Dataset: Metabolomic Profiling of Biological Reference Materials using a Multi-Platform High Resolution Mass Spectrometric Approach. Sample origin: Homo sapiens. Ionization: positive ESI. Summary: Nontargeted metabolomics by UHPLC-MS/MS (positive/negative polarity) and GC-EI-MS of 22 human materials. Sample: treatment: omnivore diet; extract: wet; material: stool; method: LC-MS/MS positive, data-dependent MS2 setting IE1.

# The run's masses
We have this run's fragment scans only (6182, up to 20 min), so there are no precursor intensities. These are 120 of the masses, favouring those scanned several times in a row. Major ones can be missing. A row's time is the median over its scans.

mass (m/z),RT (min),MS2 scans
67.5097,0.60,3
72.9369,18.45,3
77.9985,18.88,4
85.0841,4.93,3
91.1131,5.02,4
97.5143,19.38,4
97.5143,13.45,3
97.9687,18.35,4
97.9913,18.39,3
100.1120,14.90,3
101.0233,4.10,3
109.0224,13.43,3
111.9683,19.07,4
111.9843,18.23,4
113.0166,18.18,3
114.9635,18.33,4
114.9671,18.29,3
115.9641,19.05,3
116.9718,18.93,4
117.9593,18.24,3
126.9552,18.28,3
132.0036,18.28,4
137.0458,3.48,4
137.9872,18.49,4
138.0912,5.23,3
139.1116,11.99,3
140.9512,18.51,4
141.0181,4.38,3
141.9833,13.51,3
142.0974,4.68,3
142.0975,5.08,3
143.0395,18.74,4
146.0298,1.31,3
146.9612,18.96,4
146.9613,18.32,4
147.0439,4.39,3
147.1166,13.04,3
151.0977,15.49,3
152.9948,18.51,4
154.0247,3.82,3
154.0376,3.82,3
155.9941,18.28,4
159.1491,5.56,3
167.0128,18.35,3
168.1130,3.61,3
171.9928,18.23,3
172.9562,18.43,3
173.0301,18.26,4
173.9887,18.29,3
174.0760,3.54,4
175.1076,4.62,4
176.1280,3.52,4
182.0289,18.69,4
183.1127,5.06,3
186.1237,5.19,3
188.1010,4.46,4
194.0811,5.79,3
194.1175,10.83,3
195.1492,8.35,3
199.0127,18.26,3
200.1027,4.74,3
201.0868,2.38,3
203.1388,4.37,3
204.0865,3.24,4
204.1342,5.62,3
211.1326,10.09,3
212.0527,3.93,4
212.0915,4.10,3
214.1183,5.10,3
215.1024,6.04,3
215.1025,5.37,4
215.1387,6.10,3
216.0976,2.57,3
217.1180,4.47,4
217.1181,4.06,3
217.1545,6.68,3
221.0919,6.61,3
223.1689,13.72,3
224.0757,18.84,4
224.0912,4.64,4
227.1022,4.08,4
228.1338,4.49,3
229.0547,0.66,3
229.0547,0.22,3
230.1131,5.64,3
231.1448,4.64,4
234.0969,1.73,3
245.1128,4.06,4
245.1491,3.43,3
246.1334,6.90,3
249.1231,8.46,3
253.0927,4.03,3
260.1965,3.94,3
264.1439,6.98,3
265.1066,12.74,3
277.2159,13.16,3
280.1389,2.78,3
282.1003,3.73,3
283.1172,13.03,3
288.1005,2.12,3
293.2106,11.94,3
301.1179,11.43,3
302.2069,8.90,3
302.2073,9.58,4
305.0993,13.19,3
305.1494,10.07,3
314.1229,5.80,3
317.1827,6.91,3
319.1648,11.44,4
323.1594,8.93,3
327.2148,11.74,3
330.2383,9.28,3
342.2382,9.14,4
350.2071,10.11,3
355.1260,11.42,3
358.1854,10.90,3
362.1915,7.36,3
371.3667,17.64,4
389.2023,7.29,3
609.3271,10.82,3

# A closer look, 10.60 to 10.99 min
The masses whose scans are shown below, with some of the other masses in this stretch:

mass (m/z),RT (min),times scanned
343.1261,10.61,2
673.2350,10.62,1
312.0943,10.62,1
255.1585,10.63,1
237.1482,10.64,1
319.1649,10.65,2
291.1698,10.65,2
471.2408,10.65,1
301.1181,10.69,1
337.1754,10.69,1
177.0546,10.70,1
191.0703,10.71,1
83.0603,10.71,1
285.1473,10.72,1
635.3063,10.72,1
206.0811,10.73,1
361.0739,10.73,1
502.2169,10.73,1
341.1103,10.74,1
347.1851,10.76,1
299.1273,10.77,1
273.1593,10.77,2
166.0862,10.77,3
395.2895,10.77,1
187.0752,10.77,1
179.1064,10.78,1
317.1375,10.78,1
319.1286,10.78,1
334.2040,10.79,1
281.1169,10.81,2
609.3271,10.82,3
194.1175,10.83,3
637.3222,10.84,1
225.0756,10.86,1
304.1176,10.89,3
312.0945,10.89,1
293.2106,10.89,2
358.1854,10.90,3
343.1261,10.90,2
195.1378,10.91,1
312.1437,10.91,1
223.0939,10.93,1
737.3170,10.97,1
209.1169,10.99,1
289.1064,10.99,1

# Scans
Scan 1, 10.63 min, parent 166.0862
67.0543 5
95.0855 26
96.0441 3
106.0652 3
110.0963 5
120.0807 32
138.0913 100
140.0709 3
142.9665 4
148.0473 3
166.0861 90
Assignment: Composition C9H12NO2+; not identified further. (p = 1.00).
Peaks:
67.0543 = C5H7+ loss of C4H5NO2
95.0855 = C7H11+ loss of C2HNO2
110.0963 = C7H12N+ loss of C2O2
120.0807 = C8H10N+ loss of CH2O2
138.0913 = C8H12NO+ loss of CO
166.0861 = C9H12NO2+ (precursor)

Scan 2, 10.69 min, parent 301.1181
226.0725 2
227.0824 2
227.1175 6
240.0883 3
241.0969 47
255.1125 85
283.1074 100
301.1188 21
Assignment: Composition C16H17N2O4+; not identified further. (p = 1.00).
Peaks:
227.1175 = C14H15N2O+ loss of C2H2O3
241.0969 = C14H13N2O2+ loss of C2H4O2
255.1125 = C15H15N2O2+ loss of CH2O2
283.1074 = C16H15N2O3+ loss of H2O
301.1188 = C16H17N2O4+ (precursor)

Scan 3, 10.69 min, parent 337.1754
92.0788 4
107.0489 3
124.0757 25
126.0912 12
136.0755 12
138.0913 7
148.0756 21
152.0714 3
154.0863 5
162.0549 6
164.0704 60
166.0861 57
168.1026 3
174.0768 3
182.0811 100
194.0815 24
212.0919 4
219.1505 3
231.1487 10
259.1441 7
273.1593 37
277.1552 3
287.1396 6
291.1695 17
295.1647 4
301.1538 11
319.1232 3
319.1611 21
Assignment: C17H25N2O5+; most likely C17H24N2O5 as [M+H]+. No structure assigned. (p = 0.79).
Peaks:
124.0757 = C7H10NO+
126.0912 = C7H12NO+
136.0755 = C8H10NO+
138.0913 = C8H12NO+ loss of C9H13NO4
148.0756 = C9H10NO+ loss of C8H15NO4
154.0863 = C8H12NO2+ loss of C9H13NO3
162.0549 = C9H8NO2+ loss of C8H17NO3
164.0704 = C9H10NO2+ loss of C8H15NO3
166.0861 = C9H12NO2+ loss of C8H13NO3
182.0811 = C9H12NO3+ loss of C8H13NO2
194.0815 = C10H12NO3+ loss of C7H13NO2
231.1487 = C14H19N2O+ loss of C3H6O4
259.1441 = C15H19N2O2+ loss of C2H6O3
273.1593 = C16H21N2O2+ loss of CH2O2 + H2O
287.1396 = C16H19N2O3+
291.1695 = C16H23N2O3+ loss of CH2O2
301.1538 = C17H21N2O3+ loss of 2 H2O

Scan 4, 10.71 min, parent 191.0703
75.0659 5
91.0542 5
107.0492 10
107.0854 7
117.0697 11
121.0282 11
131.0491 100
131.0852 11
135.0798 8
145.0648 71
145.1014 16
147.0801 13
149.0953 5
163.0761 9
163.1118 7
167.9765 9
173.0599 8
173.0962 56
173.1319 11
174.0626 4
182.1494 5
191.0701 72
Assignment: Composition C11H11O3+; not identified further. (p = 1.00).
Peaks:
91.0542 = C7H7+ loss of C4H4O3
107.0492 = C7H7O+ loss of C4H4O2
107.0854 = C8H11+ loss of C3O3
117.0697 = C9H9+ loss of C2H2O3
121.0282 = C7H5O2+ loss of C4H6O
131.0491 = C9H7O+ loss of C2H4O2
135.0798 = C9H11O+ loss of C2O2
145.0648 = C10H9O+ loss of CH2O2
147.0801 = C10H11O+ loss of CO2
163.0761 = C10H11O2+ loss of CO
173.0599 = C11H9O2+ loss of H2O
191.0701 = C11H11O3+ (precursor)
Possible structures for C11H12O4 [M+H-H2O]+ (probability):
5-(3,4-Dihydroxybenzyl)-4,5-dihydrofuran-2(3H)-one, O=C1CCC(Cc2ccc(O)c(O)c2)O1, p=15%
3-phenylpentanedioic acid, O=C(O)CC(CC(=O)O)c1ccccc1, p=5%
something else, p=80%

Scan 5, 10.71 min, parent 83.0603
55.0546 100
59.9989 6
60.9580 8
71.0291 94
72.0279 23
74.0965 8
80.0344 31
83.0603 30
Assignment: C4H7N2+; most likely C4H6N2 as [M+H]+. No structure assigned.

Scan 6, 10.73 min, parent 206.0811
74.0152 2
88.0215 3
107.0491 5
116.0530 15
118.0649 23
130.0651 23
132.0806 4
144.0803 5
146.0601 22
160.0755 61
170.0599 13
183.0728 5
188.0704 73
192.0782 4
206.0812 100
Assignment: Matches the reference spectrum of Indolelactic acid. Formula C11H11NO3, ion [M+H]+, structure O=C(O)C(O)Cc1c[nH]c2ccccc12.
Peaks:
118.0649 = C8H8N+ from *c1c[nH]c2ccccc12
130.0651 = C9H8N+ indolylmethyl (quinolinium)
132.0806 = C9H10N+ from *Cc1c[nH]c2ccccc12
144.0803 = C10H10N+ loss of CH2O3
146.0601 = C9H8NO+ loss of C2H4O2
160.0755 = C10H10NO+ loss of CH2O2
170.0599 = C11H8NO+ loss of 2 H2O
188.0704 = C11H10NO2+ loss of H2O
206.0812 = C11H12NO3+ (precursor)

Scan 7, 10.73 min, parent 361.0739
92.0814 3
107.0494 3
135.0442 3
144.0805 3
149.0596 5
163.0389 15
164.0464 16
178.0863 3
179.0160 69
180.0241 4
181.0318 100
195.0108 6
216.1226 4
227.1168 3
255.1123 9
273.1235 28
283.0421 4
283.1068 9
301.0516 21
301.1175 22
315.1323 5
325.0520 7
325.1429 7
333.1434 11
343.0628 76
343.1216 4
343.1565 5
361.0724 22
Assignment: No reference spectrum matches. Tentative formulas, best first: C18H17O6S+ 0.49. Losses from the precursor: H2O to 343.0628.

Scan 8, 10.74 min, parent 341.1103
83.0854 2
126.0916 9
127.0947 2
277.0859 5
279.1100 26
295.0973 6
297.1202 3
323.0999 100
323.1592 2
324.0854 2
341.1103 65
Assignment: Ion formula probably C16H18N2NaO5+. This ion alone may not settle the call. (p = 0.66).
Peaks:
126.0916 = C7H12NO+
279.1100 = C15H16N2NaO2+ loss of CH2O3
323.0999 = C16H16N2NaO4+ loss of H2O
341.1103 = C16H18N2NaO5+ (precursor)

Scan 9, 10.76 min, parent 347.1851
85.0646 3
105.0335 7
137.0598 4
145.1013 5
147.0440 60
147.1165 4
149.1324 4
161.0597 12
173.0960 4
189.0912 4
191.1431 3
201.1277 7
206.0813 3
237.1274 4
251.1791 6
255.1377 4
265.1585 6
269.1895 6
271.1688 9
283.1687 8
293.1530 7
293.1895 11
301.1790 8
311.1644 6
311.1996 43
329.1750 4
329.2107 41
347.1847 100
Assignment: Composition C20H27O5+; not identified further. (p = 0.95).
Peaks:
85.0646 = C5H9O+
105.0335 = C7H5O+
137.0598 = C8H9O2+
145.1013 = C11H13+
147.0440 = C9H7O2+
147.1165 = C11H15+
149.1324 = C11H17+ loss of C9H10O5
161.0597 = C10H9O2+ loss of C10H18O3
173.0960 = C12H13O+ loss of C8H14O4
189.0912 = C12H13O2+ loss of C8H14O3
191.1431 = C13H19O+ loss of C7H8O4
201.1277 = C14H17O+ loss of C6H10O4
237.1274 = C17H17O+
251.1791 = C19H23+ loss of CH4O5
255.1377 = C17H19O2+ loss of C3H8O3
265.1585 = C19H21O+
269.1895 = C19H25O+ loss of CH2O4
271.1688 = C18H23O2+ loss of C2H4O3
283.1687 = C19H23O2+ loss of CH2O2 + H2O
293.1530 = C20H21O2+ loss of 3 H2O
301.1790 = C19H25O3+ loss of CH2O2
311.1644 = C20H23O3+ loss of 2 H2O
329.1750 = C20H25O4+ loss of H2O
347.1847 = C20H27O5+ (precursor)

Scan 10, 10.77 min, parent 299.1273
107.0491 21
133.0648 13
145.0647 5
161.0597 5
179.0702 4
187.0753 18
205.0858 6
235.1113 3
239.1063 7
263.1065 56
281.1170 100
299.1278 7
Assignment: Neutral formula C18H18O4 ([M+H]+); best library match Enterolactone, SMILES O=C1OCC(Cc2cccc(O)c2)C1Cc1cccc(O)c1.
Peaks:
107.0491 = C7H7O+ from *Cc1cccc(O)c1
133.0648 = C9H9O+ loss of C9H10O3
145.0647 = C10H9O+ loss of C8H10O3
161.0597 = C10H9O2+ loss of C8H10O2
179.0702 = C10H11O3+ loss of C8H8O
187.0753 = C12H11O2+ loss of C6H8O2
205.0858 = C12H13O3+ loss of C6H6O
235.1113 = C17H15O+ loss of CH2O2 + H2O
239.1063 = C16H15O2+ loss of C2H4O2
263.1065 = C18H15O2+ loss of 2 H2O
281.1170 = C18H17O3+ loss of H2O
299.1278 = C18H19O4+ (precursor)

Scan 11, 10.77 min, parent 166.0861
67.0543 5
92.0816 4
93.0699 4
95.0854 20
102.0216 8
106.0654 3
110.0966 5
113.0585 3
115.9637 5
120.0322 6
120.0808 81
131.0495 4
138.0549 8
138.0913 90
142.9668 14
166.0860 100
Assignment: Composition C9H12NO2+; not identified further. (p = 1.00).
Peaks:
67.0543 = C5H7+ loss of C4H5NO2
93.0699 = C7H9+ loss of C2H3NO2
95.0854 = C7H11+ loss of C2HNO2
110.0966 = C7H12N+ loss of C2O2
120.0808 = C8H10N+ loss of CH2O2
131.0495 = C9H7O+ loss of H2O + NH3
138.0549 = C7H8NO2+ loss of C2H4
138.0913 = C8H12NO+ loss of CO
166.0860 = C9H12NO2+ (precursor)

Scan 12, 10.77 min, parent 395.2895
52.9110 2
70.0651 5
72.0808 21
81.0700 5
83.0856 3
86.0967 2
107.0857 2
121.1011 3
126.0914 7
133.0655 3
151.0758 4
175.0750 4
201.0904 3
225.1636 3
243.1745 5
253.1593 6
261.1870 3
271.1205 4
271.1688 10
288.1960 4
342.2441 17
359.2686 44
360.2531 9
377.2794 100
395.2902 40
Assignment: C22H39N2O4+; most likely C22H38N2O4 as [M+H]+. No structure assigned. (p = 0.91).
Peaks:
70.0651 = C4H8N+
72.0808 = C4H10N+
81.0700 = C6H9+
126.0914 = C7H12NO+
175.0750 = C11H11O2+
359.2686 = C22H35N2O2+ loss of 2 H2O
360.2531 = C22H34NO3+ loss of H2O + NH3
377.2794 = C22H37N2O3+ loss of H2O
395.2902 = C22H39N2O4+ (precursor)

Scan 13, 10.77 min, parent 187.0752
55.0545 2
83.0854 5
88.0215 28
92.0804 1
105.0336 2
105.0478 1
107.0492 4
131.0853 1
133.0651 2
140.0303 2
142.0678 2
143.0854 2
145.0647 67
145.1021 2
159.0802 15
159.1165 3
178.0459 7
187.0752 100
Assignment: Composition C12H11O2+; not identified further. (p = 0.99).
Peaks:
107.0492 = C7H7O+ loss of C5H4O
145.0647 = C10H9O+ loss of C2H2O
159.0802 = C11H11O+ loss of CO
187.0752 = C12H11O2+ (precursor)

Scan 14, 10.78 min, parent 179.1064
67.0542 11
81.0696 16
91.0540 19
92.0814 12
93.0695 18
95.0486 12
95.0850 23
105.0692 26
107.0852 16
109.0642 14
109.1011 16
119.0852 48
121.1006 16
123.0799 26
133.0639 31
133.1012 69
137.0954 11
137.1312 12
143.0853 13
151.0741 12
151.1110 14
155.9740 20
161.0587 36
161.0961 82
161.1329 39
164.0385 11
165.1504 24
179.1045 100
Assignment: C11H15O2+; most likely C11H14O2 as [M+H]+. No structure assigned. (p = 0.74).
Peaks:
67.0542 = C5H7+ loss of C6H8O2
81.0696 = C6H9+ loss of C5H6O2
91.0540 = C7H7+ loss of C4H8O2
93.0695 = C7H9+ loss of C4H6O2
95.0486 = C6H7O+ loss of C5H8O
95.0850 = C7H11+ loss of C4H4O2
105.0692 = C8H9+ loss of C3H6O2
107.0852 = C8H11+ loss of C3H4O2
109.0642 = C7H9O+ loss of C4H6O
109.1011 = C8H13+ loss of C3H2O2
119.0852 = C9H11+ loss of C2H4O2
121.1006 = C9H13+ loss of C2H2O2
123.0799 = C8H11O+ loss of C3H4O
133.0639 = C9H9O+ loss of C2H6O
133.1012 = C10H13+ loss of CH2O2
137.0954 = C9H13O+ loss of C2H2O
143.0853 = C11H11+ loss of 2 H2O
151.1110 = C10H15O+ loss of CO
161.0961 = C11H13O+ loss of H2O
179.1045 = C11H15O2+ (precursor)
Possible structures (probability):
Loliolide, CC1(C)CC(O)CC2(C)OC(=O)C=C12 as [M+H-H2O]+, p=19%
4a,7-dimethyl-6,8a-dihydro-5H-chromen-2-one, CC1=CC2OC(=O)C=CC2(C)CC1 as [M+H]+, p=4%
something else, p=77%

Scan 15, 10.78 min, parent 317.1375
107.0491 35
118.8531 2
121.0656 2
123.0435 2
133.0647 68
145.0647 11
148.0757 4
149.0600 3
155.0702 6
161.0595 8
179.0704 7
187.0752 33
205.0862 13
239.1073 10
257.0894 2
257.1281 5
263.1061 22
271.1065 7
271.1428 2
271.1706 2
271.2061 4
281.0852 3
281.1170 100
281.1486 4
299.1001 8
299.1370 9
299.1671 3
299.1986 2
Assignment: C18H21O5+; most likely C18H20O5 as [M+H]+. No structure assigned. (p = 0.96).
Peaks:
107.0491 = C7H7O+
133.0647 = C9H9O+ loss of C9H12O4
145.0647 = C10H9O+ loss of C8H12O4
155.0702 = C8H11O3+ loss of C10H10O2
161.0595 = C10H9O2+ loss of C8H12O3
179.0704 = C10H11O3+ loss of C8H10O2
187.0752 = C12H11O2+ loss of C6H10O3
205.0862 = C12H13O3+ loss of C6H8O2
239.1073 = C16H15O2+ loss of C2H6O3
263.1061 = C18H15O2+ loss of 3 H2O
281.1170 = C18H17O3+ loss of 2 H2O

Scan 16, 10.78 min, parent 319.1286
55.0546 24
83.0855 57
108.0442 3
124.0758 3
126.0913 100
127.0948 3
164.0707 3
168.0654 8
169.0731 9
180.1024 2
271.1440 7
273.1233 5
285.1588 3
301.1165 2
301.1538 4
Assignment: Ion formula probably C16H19N2O5+. (p = 0.61).
Peaks:
55.0546 = C4H7+
83.0855 = C6H11+
126.0913 = C7H12NO+ loss of C9H7NO4
168.0654 = C8H10NO3+ loss of C8H9NO2
273.1233 = C15H17N2O3+ loss of CH2O2

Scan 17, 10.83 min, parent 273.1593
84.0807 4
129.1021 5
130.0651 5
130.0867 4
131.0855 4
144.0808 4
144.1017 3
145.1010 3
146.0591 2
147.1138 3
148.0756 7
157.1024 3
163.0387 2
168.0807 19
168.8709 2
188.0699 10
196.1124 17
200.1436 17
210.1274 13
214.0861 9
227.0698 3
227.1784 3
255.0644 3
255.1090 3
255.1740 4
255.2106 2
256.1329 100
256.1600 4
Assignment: Ion formula probably C16H21N2O2+. (p = 0.88).
Peaks:
84.0807 = C5H10N+ loss of C11H11NO2
129.1021 = C6H13N2O+ loss of C10H8O
130.0651 = C9H8N+ loss of C7H13NO2
130.0867 = C6H12NO2+ loss of C10H9N
131.0855 = C10H11+ loss of C6H10N2O2
148.0756 = C9H10NO+ loss of C7H11NO
168.0807 = C12H10N+ loss of C4H11NO2
188.0699 = C11H10NO2+ loss of C5H11N
196.1124 = C14H14N+ loss of C2H7NO2
200.1436 = C14H18N+ loss of C2H3NO2
210.1274 = C15H16N+ loss of CH5NO2
214.0861 = C13H12NO2+ loss of C3H9N
256.1329 = C16H18NO2+ loss of NH3

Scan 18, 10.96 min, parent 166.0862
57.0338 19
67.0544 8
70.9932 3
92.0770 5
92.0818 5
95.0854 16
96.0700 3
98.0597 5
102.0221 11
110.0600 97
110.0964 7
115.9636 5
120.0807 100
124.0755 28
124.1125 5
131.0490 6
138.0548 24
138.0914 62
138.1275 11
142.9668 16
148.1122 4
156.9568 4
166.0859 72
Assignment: Composition C9H12NO2+; not identified further. (p = 0.99).
Peaks:
57.0338 = C3H5O+ loss of C6H7NO
67.0544 = C5H7+ loss of C4H5NO2
95.0854 = C7H11+ loss of C2HNO2
98.0597 = C5H8NO+ loss of C4H4O
110.0600 = C6H8NO+ loss of C3H4O
110.0964 = C7H12N+ loss of C2O2
120.0807 = C8H10N+ loss of CH2O2
124.0755 = C7H10NO+ loss of C2H2O
131.0490 = C9H7O+ loss of H2O + NH3
138.0548 = C7H8NO2+ loss of C2H4
138.0914 = C8H12NO+ loss of CO
166.0859 = C9H12NO2+ (precursor)
Possible structures for C9H11NO2 [M+H]+ (probability):
parapropamol, CCC(=O)Nc1ccc(O)cc1, p=17%
something else, p=83%

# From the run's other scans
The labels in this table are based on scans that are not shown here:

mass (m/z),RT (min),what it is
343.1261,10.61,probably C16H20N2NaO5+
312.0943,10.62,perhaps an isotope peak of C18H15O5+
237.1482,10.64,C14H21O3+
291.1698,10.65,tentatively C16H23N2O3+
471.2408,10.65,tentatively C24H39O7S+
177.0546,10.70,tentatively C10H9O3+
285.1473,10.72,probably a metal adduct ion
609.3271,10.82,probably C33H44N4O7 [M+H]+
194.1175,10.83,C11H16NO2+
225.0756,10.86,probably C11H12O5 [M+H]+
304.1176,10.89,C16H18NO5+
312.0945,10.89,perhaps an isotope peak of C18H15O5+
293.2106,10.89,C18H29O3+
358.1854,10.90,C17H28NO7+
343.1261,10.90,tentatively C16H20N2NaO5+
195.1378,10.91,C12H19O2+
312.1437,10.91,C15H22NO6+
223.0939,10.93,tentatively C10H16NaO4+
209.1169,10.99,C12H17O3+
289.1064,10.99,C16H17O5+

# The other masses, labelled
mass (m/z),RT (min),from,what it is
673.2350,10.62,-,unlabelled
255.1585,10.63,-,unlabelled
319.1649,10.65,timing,probably [M+H-H2O]+ of the molecule that gives 337.1754 (C17H24N2O5)
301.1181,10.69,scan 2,C16H17N2O4+
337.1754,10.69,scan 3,probably C17H24N2O5 [M+H]+
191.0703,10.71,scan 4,C11H11O3+
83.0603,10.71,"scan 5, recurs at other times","probably C4H6N2 [M+H]+ (perhaps background, or a peak's tail)"
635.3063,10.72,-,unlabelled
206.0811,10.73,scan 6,"putatively Indolelactic acid, C11H11NO3 [M+H]+"
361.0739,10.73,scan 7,unlabelled
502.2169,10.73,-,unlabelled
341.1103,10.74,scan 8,tentatively C16H18N2NaO5+
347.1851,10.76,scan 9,C20H27O5+
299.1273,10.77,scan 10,"putatively Enterolactone, C18H18O4 [M+H]+"
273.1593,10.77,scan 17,tentatively C16H21N2O2+
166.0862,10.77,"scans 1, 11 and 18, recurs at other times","C9H12NO2+ (perhaps background, or a peak's tail)"
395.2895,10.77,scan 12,probably C22H38N2O4 [M+H]+
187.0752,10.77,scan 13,C12H11O2+
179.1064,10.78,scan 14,probably C11H14O2 [M+H]+
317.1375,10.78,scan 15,probably C18H20O5 [M+H]+
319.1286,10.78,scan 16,tentatively C16H19N2O5+
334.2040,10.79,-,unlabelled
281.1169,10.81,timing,probably [M+H-H2O]+ of the molecule that gives 299.1273 (putatively Enterolactone)
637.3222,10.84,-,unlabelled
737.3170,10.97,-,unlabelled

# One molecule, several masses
- At 10.69 min, 2 masses probably come from one molecule, C17H24N2O5: 337.1754 [M+H]+ and 319.1649 [M+H-H2O]+.
- At 10.77 min, 2 masses probably come from one molecule, putatively Enterolactone (C18H18O4): 299.1273 [M+H]+ and 281.1169 [M+H-H2O]+.